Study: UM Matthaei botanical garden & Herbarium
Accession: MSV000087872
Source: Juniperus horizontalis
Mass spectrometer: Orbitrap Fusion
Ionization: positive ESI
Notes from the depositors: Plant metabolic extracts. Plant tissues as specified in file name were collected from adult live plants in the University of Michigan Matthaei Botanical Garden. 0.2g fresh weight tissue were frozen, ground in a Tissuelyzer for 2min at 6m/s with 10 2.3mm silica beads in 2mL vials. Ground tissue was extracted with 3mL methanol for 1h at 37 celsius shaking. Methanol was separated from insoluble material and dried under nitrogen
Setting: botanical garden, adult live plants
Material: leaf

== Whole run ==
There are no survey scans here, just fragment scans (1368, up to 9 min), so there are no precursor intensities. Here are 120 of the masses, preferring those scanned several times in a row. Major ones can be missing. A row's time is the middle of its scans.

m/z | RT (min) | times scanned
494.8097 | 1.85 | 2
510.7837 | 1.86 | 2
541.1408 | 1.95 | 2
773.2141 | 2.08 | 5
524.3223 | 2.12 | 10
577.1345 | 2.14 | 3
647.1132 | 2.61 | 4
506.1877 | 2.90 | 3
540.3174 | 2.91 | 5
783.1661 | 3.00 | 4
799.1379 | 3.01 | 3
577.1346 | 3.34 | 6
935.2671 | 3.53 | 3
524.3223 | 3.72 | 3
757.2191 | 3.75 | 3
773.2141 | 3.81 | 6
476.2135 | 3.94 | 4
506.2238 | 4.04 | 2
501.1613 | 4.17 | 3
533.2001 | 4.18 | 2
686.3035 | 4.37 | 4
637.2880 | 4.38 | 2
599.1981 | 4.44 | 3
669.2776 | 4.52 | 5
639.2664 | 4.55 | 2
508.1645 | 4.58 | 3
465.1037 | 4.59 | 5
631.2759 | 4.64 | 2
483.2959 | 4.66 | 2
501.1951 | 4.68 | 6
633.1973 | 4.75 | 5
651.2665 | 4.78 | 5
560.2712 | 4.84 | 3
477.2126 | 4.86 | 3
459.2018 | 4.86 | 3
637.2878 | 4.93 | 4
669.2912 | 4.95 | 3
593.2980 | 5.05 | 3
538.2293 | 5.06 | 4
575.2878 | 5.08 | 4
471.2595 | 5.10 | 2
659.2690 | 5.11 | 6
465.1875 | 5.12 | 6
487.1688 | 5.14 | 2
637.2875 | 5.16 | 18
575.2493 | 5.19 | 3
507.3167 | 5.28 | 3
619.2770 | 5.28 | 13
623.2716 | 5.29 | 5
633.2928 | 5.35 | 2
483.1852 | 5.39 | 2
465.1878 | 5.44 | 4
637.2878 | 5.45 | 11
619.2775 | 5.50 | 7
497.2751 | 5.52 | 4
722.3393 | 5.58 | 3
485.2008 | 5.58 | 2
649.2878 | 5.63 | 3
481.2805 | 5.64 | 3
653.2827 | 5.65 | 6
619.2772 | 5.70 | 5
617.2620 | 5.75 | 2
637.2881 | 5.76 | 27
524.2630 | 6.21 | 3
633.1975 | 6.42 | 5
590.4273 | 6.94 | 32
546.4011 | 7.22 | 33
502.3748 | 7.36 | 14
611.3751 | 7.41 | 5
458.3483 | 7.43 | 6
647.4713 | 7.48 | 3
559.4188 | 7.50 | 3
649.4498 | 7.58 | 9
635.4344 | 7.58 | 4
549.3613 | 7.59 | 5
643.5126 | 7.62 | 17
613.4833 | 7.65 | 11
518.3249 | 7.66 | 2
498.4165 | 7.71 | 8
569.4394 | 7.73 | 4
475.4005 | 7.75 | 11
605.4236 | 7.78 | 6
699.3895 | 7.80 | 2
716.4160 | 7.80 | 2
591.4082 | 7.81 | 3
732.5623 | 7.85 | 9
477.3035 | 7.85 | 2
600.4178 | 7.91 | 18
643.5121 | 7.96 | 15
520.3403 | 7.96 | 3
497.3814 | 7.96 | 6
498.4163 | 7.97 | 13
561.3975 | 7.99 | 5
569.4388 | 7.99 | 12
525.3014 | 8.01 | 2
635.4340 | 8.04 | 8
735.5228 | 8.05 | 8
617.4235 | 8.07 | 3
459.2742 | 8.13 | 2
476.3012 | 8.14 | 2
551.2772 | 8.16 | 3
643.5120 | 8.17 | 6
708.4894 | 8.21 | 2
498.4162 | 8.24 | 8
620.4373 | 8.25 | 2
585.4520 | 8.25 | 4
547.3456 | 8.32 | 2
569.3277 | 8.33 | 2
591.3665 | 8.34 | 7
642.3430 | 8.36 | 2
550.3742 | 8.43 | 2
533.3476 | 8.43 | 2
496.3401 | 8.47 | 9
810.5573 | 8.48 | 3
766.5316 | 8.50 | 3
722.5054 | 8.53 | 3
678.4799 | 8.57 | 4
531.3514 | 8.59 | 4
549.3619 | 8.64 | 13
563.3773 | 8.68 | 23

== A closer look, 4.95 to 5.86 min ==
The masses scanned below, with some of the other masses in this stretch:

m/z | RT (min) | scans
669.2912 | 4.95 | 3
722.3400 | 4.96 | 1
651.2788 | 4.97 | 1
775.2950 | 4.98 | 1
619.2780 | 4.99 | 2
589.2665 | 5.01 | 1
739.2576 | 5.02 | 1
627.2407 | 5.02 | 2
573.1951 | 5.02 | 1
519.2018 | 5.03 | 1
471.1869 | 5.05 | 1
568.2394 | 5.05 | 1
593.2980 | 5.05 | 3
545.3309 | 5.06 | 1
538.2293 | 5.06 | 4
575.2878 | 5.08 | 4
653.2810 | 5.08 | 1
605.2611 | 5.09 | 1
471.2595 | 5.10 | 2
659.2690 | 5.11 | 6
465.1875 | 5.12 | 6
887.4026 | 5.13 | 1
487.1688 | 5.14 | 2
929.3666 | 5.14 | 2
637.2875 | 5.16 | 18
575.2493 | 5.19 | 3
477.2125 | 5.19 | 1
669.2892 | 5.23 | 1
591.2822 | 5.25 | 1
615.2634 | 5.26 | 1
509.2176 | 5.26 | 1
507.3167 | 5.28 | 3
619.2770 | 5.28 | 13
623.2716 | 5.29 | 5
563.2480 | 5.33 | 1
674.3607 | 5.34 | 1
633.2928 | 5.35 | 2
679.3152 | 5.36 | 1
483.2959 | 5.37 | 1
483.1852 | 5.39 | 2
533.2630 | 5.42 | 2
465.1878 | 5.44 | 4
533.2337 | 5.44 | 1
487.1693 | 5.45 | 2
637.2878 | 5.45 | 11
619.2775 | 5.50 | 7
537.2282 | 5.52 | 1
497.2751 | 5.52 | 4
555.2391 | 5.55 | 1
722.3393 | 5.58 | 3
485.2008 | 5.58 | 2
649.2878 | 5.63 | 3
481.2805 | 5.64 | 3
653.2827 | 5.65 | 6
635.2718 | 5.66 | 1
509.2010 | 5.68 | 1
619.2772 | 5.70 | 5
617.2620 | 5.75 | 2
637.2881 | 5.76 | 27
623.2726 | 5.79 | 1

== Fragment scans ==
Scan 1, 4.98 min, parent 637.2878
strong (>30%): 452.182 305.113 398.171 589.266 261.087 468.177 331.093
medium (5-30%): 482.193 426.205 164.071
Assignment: Tentative formulas, best first: C33H41N4O9+, score 0.10. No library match.

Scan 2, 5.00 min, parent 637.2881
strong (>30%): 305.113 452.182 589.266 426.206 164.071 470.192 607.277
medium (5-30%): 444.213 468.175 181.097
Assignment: Ion formula probably C33H41N4O9+. This ion alone may not settle the call.
Peak formulas, by exact mass: 164.071 = C9H10NO2+; 181.097 = C9H13N2O2+; 305.113 = C15H17N2O5+; 444.213 = C23H30N3O6+; 452.182 = C24H26N3O6+; 468.175 = C24H26N3O7+; 470.192 = C24H28N3O7+; 589.266 = C32H37N4O7+ loss of CH4O2; 607.277 = C32H39N4O8+ loss of CH2O

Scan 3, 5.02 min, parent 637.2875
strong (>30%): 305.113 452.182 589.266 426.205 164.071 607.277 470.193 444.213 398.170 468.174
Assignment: Neutral losses: CH2O to 607.277. Tentative formulas, best first: C33H41N4O9+, score 0.09. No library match.

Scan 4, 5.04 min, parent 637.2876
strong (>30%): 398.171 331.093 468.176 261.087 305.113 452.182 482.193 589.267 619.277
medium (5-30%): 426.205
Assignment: Neutral losses: H2O to 619.277. Tentative formulas, best first: C33H41N4O9+, score 0.17. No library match.

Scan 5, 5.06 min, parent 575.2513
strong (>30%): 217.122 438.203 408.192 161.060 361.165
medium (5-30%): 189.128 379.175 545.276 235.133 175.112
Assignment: Ion formula probably C30H39O11+.
Peak formulas, by exact mass: 161.060 = C10H9O2+; 175.112 = C12H15O+; 189.128 = C13H17O+; 217.122 = C14H17O2+; 235.133 = C14H19O3+; 361.165 = C20H25O6+; 379.175 = C20H27O7+; 408.192 = C25H28O5+•; 438.203 = C26H30O6+•

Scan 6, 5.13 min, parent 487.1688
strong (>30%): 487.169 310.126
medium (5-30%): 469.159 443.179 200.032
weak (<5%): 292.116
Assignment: Likely formula C22H28N2O9 ([M+Na]+, ion C22H28N2NaO9+).
Peak formulas, by exact mass: 200.032 = C9H7NNaO3+; 292.116 = C13H19NNaO5+; 310.126 = C13H21NNaO6+; 443.179 = C21H28N2NaO7+ loss of CO2; 469.159 = C22H26N2NaO8+ loss of H2O; 487.169 = C22H28N2NaO9+ (precursor)

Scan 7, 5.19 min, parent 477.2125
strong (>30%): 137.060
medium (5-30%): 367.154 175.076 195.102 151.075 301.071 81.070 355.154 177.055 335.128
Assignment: Likely formula C25H32O9 ([M+H]+, ion C25H33O9+).
Peak formulas, by exact mass: 81.070 = C6H9+; 137.060 = C8H9O2+; 151.075 = C9H11O2+; 175.076 = C11H11O2+; 177.055 = C10H9O3+; 195.102 = C11H15O3+; 301.071 = C16H13O6+; 355.154 = C21H23O5+; 367.154 = C22H23O5+

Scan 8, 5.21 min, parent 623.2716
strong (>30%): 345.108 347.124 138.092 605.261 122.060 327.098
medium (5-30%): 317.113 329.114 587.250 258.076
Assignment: Likely formula C32H38N4O9 ([M+H]+, ion C32H39N4O9+). Likely class: Tetrapyrroles and derivatives.
Peak formulas, by exact mass: 122.060 = C7H8NO+; 138.092 = C8H12NO+; 258.076 = C14H12NO4+; 317.113 = C16H17N2O5+; 327.098 = C17H15N2O5+; 329.114 = C17H17N2O5+; 345.108 = C17H17N2O6+; 347.124 = C17H19N2O6+; 587.250 = C32H35N4O7+ loss of 2 H2O; 605.261 = C32H37N4O8+ loss of H2O

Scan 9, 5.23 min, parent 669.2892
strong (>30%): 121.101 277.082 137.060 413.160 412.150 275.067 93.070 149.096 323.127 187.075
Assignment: Ion formula probably C36H45O12+.
Peak formulas, by exact mass: 93.070 = C7H9+; 121.101 = C9H13+; 137.060 = C8H9O2+; 149.096 = C10H13O+; 187.075 = C12H11O2+; 323.127 = C20H19O4+; 413.160 = C23H25O7+

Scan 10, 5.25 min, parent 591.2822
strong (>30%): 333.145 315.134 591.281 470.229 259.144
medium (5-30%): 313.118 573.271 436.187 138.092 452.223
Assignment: Likely formula C32H38N4O7 ([M+H]+, ion C32H39N4O7+).
Peak formulas, by exact mass: 138.092 = C8H12NO+; 259.144 = C15H19N2O2+; 313.118 = C17H17N2O4+; 315.134 = C17H19N2O4+; 333.145 = C17H21N2O5+; 436.187 = C24H26N3O5+; 452.223 = C30H30NO3+; 470.229 = C25H32N3O6+; 573.271 = C32H37N4O6+ loss of H2O; 591.281 = C32H39N4O7+ (precursor)

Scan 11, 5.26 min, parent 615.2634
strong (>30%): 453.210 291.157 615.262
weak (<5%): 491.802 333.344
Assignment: Ion formula probably C27H44NaO14+.
Peak formulas, by exact mass: 291.157 = C15H24NaO4+; 453.210 = C21H34NaO9+; 615.262 = C27H44NaO14+ (precursor)

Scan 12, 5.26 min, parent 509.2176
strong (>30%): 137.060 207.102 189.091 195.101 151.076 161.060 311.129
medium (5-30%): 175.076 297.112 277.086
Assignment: Likely formula C29H32O8 ([M+H]+, ion C29H33O8+).
Peak formulas, by exact mass: 137.060 = C8H9O2+; 151.076 = C9H11O2+; 161.060 = C10H9O2+; 175.076 = C11H11O2+; 189.091 = C12H13O2+; 195.101 = C11H15O3+; 207.102 = C12H15O3+; 277.086 = C18H13O3+; 297.112 = C18H17O4+; 311.129 = C19H19O4+

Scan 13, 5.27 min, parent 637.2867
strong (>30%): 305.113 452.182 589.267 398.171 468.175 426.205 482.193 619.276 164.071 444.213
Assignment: Ion formula probably C32H45O13+. A better scan would help confirm this. Much of the strong signal is not assigned to this ion.

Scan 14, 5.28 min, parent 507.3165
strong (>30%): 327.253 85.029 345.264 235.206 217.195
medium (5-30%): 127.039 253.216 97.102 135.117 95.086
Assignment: Ion formula probably C25H47O10+.
Peak formulas, by exact mass: 85.029 = C4H5O2+; 95.086 = C7H11+; 97.102 = C7H13+; 127.039 = C6H7O3+; 135.117 = C10H15+; 217.195 = C16H25+; 235.206 = C16H27O+; 253.216 = C16H29O2+; 327.253 = C19H35O4+; 345.264 = C19H37O5+

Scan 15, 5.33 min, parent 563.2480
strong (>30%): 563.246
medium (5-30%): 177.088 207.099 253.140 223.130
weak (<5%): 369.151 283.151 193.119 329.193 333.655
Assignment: Ion formula probably C29H39O11+. A better scan would help confirm this.

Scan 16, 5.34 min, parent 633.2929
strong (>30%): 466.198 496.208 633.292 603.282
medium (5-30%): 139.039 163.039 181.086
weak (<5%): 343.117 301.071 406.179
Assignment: Neutral losses: CH2O to 603.282. Low-mass fragments fit 139.039 C7H7O3+. Tentative formulas, best first: C33H45O12+, score 0.19. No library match.

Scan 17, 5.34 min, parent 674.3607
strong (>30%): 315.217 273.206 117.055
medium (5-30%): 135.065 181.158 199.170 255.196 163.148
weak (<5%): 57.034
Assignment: Low-mass fragments fit 163.148 C12H19+, 117.055 C5H9O3+. Tentative formulas, best first: C29H56NO16+, score 0.49; C40H53NO6P+, score 0.08. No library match.

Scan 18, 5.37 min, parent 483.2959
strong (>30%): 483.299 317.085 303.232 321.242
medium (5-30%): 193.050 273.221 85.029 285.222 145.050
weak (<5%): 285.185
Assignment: Ion formula probably C26H43O8+.
Peak formulas, by exact mass: 85.029 = C4H5O2+; 145.050 = C6H9O4+; 193.050 = C10H9O4+; 273.221 = C19H29O+; 285.222 = C20H29O+; 303.232 = C20H31O2+; 321.242 = C20H33O3+; 483.299 = C26H43O8+ (precursor)

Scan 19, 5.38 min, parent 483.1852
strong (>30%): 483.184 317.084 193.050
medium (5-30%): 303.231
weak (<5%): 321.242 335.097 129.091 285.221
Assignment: Ion formula probably C21H32NaO11+. A better scan would help confirm this.
Peak formulas, by exact mass: 193.050 = C10H9O4+; 317.084 = C11H18NaO9+; 483.184 = C21H32NaO11+ (precursor)

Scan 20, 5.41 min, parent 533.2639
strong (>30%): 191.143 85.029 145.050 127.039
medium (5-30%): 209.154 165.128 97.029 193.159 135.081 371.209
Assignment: Low-mass fragments fit 165.128 C11H17O+, 135.081 C9H11O+, 127.039 C6H7O3+, 97.029 C5H5O2+, 85.029 C4H5O2+. Tentative formulas, best first: C31H37N2O6+, score 0.15. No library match.

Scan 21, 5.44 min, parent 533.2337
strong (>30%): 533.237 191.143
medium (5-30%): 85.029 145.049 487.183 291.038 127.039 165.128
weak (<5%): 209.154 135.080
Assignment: Low-mass fragments fit 85.029 C4H5O2+. Tentative formulas, best first: C23H37N2O12+, score 0.26. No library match.

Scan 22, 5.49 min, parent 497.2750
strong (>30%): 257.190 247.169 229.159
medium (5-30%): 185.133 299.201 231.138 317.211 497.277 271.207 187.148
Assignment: Ion formula probably C26H41O9+.
Peak formulas, by exact mass: 185.133 = C14H17+; 187.148 = C14H19+; 229.159 = C16H21O+; 231.138 = C15H19O2+; 247.169 = C16H23O2+; 257.190 = C18H25O+; 271.207 = C19H27O+; 299.201 = C20H27O2+; 317.211 = C20H29O3+; 497.277 = C26H41O9+ (precursor)

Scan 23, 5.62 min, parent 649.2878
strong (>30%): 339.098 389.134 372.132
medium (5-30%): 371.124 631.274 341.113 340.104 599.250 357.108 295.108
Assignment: Ion formula probably C34H41N4O9+.
Peak formulas, by exact mass: 295.108 = C17H15N2O3+; 339.098 = C18H15N2O5+; 341.113 = C18H17N2O5+; 357.108 = C18H17N2O6+; 371.124 = C19H19N2O6+; 372.132 = C19H20N2O6+•; 389.134 = C19H21N2O7+; 599.250 = C33H35N4O7+; 631.274 = C34H39N4O8+ loss of H2O

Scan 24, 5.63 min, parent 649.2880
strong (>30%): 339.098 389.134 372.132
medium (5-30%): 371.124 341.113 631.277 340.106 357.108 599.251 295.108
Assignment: Ion formula probably C34H41N4O9+.
Peak formulas, by exact mass: 295.108 = C17H15N2O3+; 339.098 = C18H15N2O5+; 341.113 = C18H17N2O5+; 357.108 = C18H17N2O6+; 371.124 = C19H19N2O6+; 372.132 = C19H20N2O6+•; 389.134 = C19H21N2O7+; 599.251 = C33H35N4O7+; 631.277 = C34H39N4O8+ loss of H2O

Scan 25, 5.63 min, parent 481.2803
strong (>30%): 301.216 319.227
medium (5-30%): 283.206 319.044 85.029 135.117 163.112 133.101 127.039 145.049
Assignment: Composition C26H41O8+; not identified further.
Peak formulas, by exact mass: 85.029 = C4H5O2+; 127.039 = C6H7O3+; 133.101 = C10H13+; 135.117 = C10H15+; 145.049 = C6H9O4+; 163.112 = C11H15O+; 283.206 = C20H27O+; 301.216 = C20H29O2+; 319.227 = C20H31O3+

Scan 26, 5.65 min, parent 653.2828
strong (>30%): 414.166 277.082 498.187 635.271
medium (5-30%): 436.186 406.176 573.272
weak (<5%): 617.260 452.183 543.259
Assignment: Ion formula probably C32H45O14+. A better scan would help confirm this. Much of the strong signal is not assigned to this ion.

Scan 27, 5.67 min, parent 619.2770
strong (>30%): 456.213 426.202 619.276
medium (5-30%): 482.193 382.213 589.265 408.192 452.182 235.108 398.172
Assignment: Likely formula C33H38N4O8 ([M+H]+, ion C33H39N4O8+). A better scan would help confirm this.
Peak formulas, by exact mass: 235.108 = C12H15N2O3+; 382.213 = C22H28N3O3+; 398.172 = C21H24N3O5+; 408.192 = C23H26N3O4+; 426.202 = C23H28N3O5+; 452.182 = C24H26N3O6+; 456.213 = C24H30N3O6+; 482.193 = C25H28N3O7+; 589.265 = C32H37N4O7+ loss of CH2O; 619.276 = C33H39N4O8+ (precursor)

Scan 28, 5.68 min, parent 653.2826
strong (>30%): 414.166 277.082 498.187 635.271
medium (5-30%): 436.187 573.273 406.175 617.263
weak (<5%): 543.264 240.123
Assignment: Ion formula probably C32H45O14+. A better scan would help confirm this.
Peak formulas, by exact mass: 414.166 = C23H26O7+•; 573.273 = C31H41O10+ loss of CH4O4; 617.263 = C32H41O12+ loss of 2 H2O; 635.271 = C32H43O13+ loss of H2O

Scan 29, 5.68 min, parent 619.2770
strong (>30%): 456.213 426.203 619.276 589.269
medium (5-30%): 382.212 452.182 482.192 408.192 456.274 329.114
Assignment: Likely formula C33H38N4O8 ([M+H]+, ion C33H39N4O8+). A better scan would help confirm this.
Peak formulas, by exact mass: 329.114 = C17H17N2O5+; 382.212 = C22H28N3O3+; 408.192 = C23H26N3O4+; 426.203 = C23H28N3O5+; 452.182 = C24H26N3O6+; 456.213 = C24H30N3O6+; 482.192 = C25H28N3O7+; 589.269 = C32H37N4O7+ loss of CH2O; 619.276 = C33H39N4O8+ (precursor)

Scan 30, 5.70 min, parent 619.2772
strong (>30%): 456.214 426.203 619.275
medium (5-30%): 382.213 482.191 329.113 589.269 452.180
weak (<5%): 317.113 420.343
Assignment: Likely formula C33H38N4O8 ([M+H]+, ion C33H39N4O8+). A better scan would help confirm this.
Peak formulas, by exact mass: 317.113 = C16H17N2O5+; 329.113 = C17H17N2O5+; 382.213 = C22H28N3O3+; 426.203 = C23H28N3O5+; 452.180 = C24H26N3O6+; 456.214 = C24H30N3O6+; 482.191 = C25H28N3O7+; 589.269 = C32H37N4O7+ loss of CH2O; 619.275 = C33H39N4O8+ (precursor)

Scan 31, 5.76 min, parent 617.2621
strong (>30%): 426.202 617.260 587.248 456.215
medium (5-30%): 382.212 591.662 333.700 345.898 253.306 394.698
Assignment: Composition C32H41O12+; not identified further. A better scan would help confirm this.

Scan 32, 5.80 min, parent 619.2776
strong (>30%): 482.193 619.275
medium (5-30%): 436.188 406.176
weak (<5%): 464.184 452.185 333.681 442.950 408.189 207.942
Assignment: Likely formula C33H38N4O8 ([M+H]+, ion C33H39N4O8+). A better scan would help confirm this.
Peak formulas, by exact mass: 406.176 = C23H24N3O4+; 436.188 = C24H26N3O5+; 482.193 = C25H28N3O7+; 619.275 = C33H39N4O8+ (precursor)

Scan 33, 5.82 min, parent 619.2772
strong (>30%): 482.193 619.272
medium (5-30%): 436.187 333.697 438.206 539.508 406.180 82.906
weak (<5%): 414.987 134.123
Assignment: Likely formula C33H38N4O8 ([M+H]+, ion C33H39N4O8+). A better scan would help confirm this.
Peak formulas, by exact mass: 436.187 = C24H26N3O5+; 482.193 = C25H28N3O7+; 619.272 = C33H39N4O8+ (precursor)

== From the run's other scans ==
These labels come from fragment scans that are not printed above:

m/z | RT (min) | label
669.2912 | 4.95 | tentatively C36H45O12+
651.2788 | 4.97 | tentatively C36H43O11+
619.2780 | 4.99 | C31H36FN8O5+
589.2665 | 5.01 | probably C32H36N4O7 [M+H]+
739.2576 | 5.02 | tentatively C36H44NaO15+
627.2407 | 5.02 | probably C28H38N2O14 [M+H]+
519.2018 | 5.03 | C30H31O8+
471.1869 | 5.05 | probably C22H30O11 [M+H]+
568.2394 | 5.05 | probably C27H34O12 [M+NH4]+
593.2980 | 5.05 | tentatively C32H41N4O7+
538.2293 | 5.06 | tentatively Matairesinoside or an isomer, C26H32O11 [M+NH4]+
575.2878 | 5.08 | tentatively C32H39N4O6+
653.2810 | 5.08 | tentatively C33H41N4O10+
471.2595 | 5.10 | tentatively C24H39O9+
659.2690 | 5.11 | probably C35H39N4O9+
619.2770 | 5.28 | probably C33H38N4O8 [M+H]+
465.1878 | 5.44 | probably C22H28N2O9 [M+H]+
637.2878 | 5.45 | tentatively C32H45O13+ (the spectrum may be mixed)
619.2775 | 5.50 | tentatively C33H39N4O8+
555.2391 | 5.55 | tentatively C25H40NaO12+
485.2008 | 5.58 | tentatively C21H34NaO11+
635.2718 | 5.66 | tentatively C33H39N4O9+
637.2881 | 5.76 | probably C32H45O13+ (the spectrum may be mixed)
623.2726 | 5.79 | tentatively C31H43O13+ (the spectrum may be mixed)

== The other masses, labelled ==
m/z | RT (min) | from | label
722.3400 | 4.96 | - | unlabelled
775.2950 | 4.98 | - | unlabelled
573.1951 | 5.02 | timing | probably [M+Na]+ of the molecule that gives 568.2394 (C27H34O12)
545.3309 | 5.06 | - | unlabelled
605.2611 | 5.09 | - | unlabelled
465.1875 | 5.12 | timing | probably [M+H]+ of the molecule that gives 487.1688 (C22H28N2O9)
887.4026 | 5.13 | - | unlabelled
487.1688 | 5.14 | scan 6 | probably C22H28N2O9 [M+Na]+
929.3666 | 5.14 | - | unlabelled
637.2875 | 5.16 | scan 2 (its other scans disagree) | tentatively C33H41N4O9+
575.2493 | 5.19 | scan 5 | tentatively C30H39O11+
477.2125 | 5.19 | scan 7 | probably C25H32O9 [M+H]+
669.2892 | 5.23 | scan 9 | tentatively C36H45O12+
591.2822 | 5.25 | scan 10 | probably C32H38N4O7 [M+H]+
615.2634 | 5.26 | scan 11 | tentatively C27H44NaO14+
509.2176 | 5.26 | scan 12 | probably C29H32O8 [M+H]+
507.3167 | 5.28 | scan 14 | tentatively C25H47O10+
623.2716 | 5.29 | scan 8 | probably C32H38N4O9 [M+H]+
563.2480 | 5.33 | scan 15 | tentatively C29H39O11+
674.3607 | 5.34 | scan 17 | unlabelled
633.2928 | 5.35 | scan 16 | unlabelled
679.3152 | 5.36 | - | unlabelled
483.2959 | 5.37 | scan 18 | tentatively C26H43O8+
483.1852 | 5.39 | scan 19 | tentatively C21H32NaO11+
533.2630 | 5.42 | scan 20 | unlabelled
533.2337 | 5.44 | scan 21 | unlabelled
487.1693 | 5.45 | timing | probably [M+Na]+ of the molecule that gives 465.1878 (C22H28N2O9)
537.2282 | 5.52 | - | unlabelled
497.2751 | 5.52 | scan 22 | tentatively C26H41O9+
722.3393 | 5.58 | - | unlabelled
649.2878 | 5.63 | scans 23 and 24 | tentatively C34H41N4O9+
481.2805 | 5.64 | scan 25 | C26H41O8+
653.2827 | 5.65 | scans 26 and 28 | tentatively C32H45O14+ (the spectrum may be mixed)
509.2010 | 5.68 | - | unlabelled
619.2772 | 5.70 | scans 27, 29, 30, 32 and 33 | probably C33H38N4O8 [M+H]+
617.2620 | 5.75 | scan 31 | probably C32H41O12+

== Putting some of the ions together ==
- At 5.05 min, 2 masses probably come from one molecule, C27H34O12: 568.2394 [M+NH4]+ and 573.1951 [M+Na]+.
- At 5.14 min, 2 masses probably come from one molecule, C22H28N2O9: 487.1688 [M+Na]+ and 465.1875 [M+H]+.
- At 5.44 min, 2 masses probably come from one molecule, C22H28N2O9: 465.1878 [M+H]+ and 487.1693 [M+Na]+.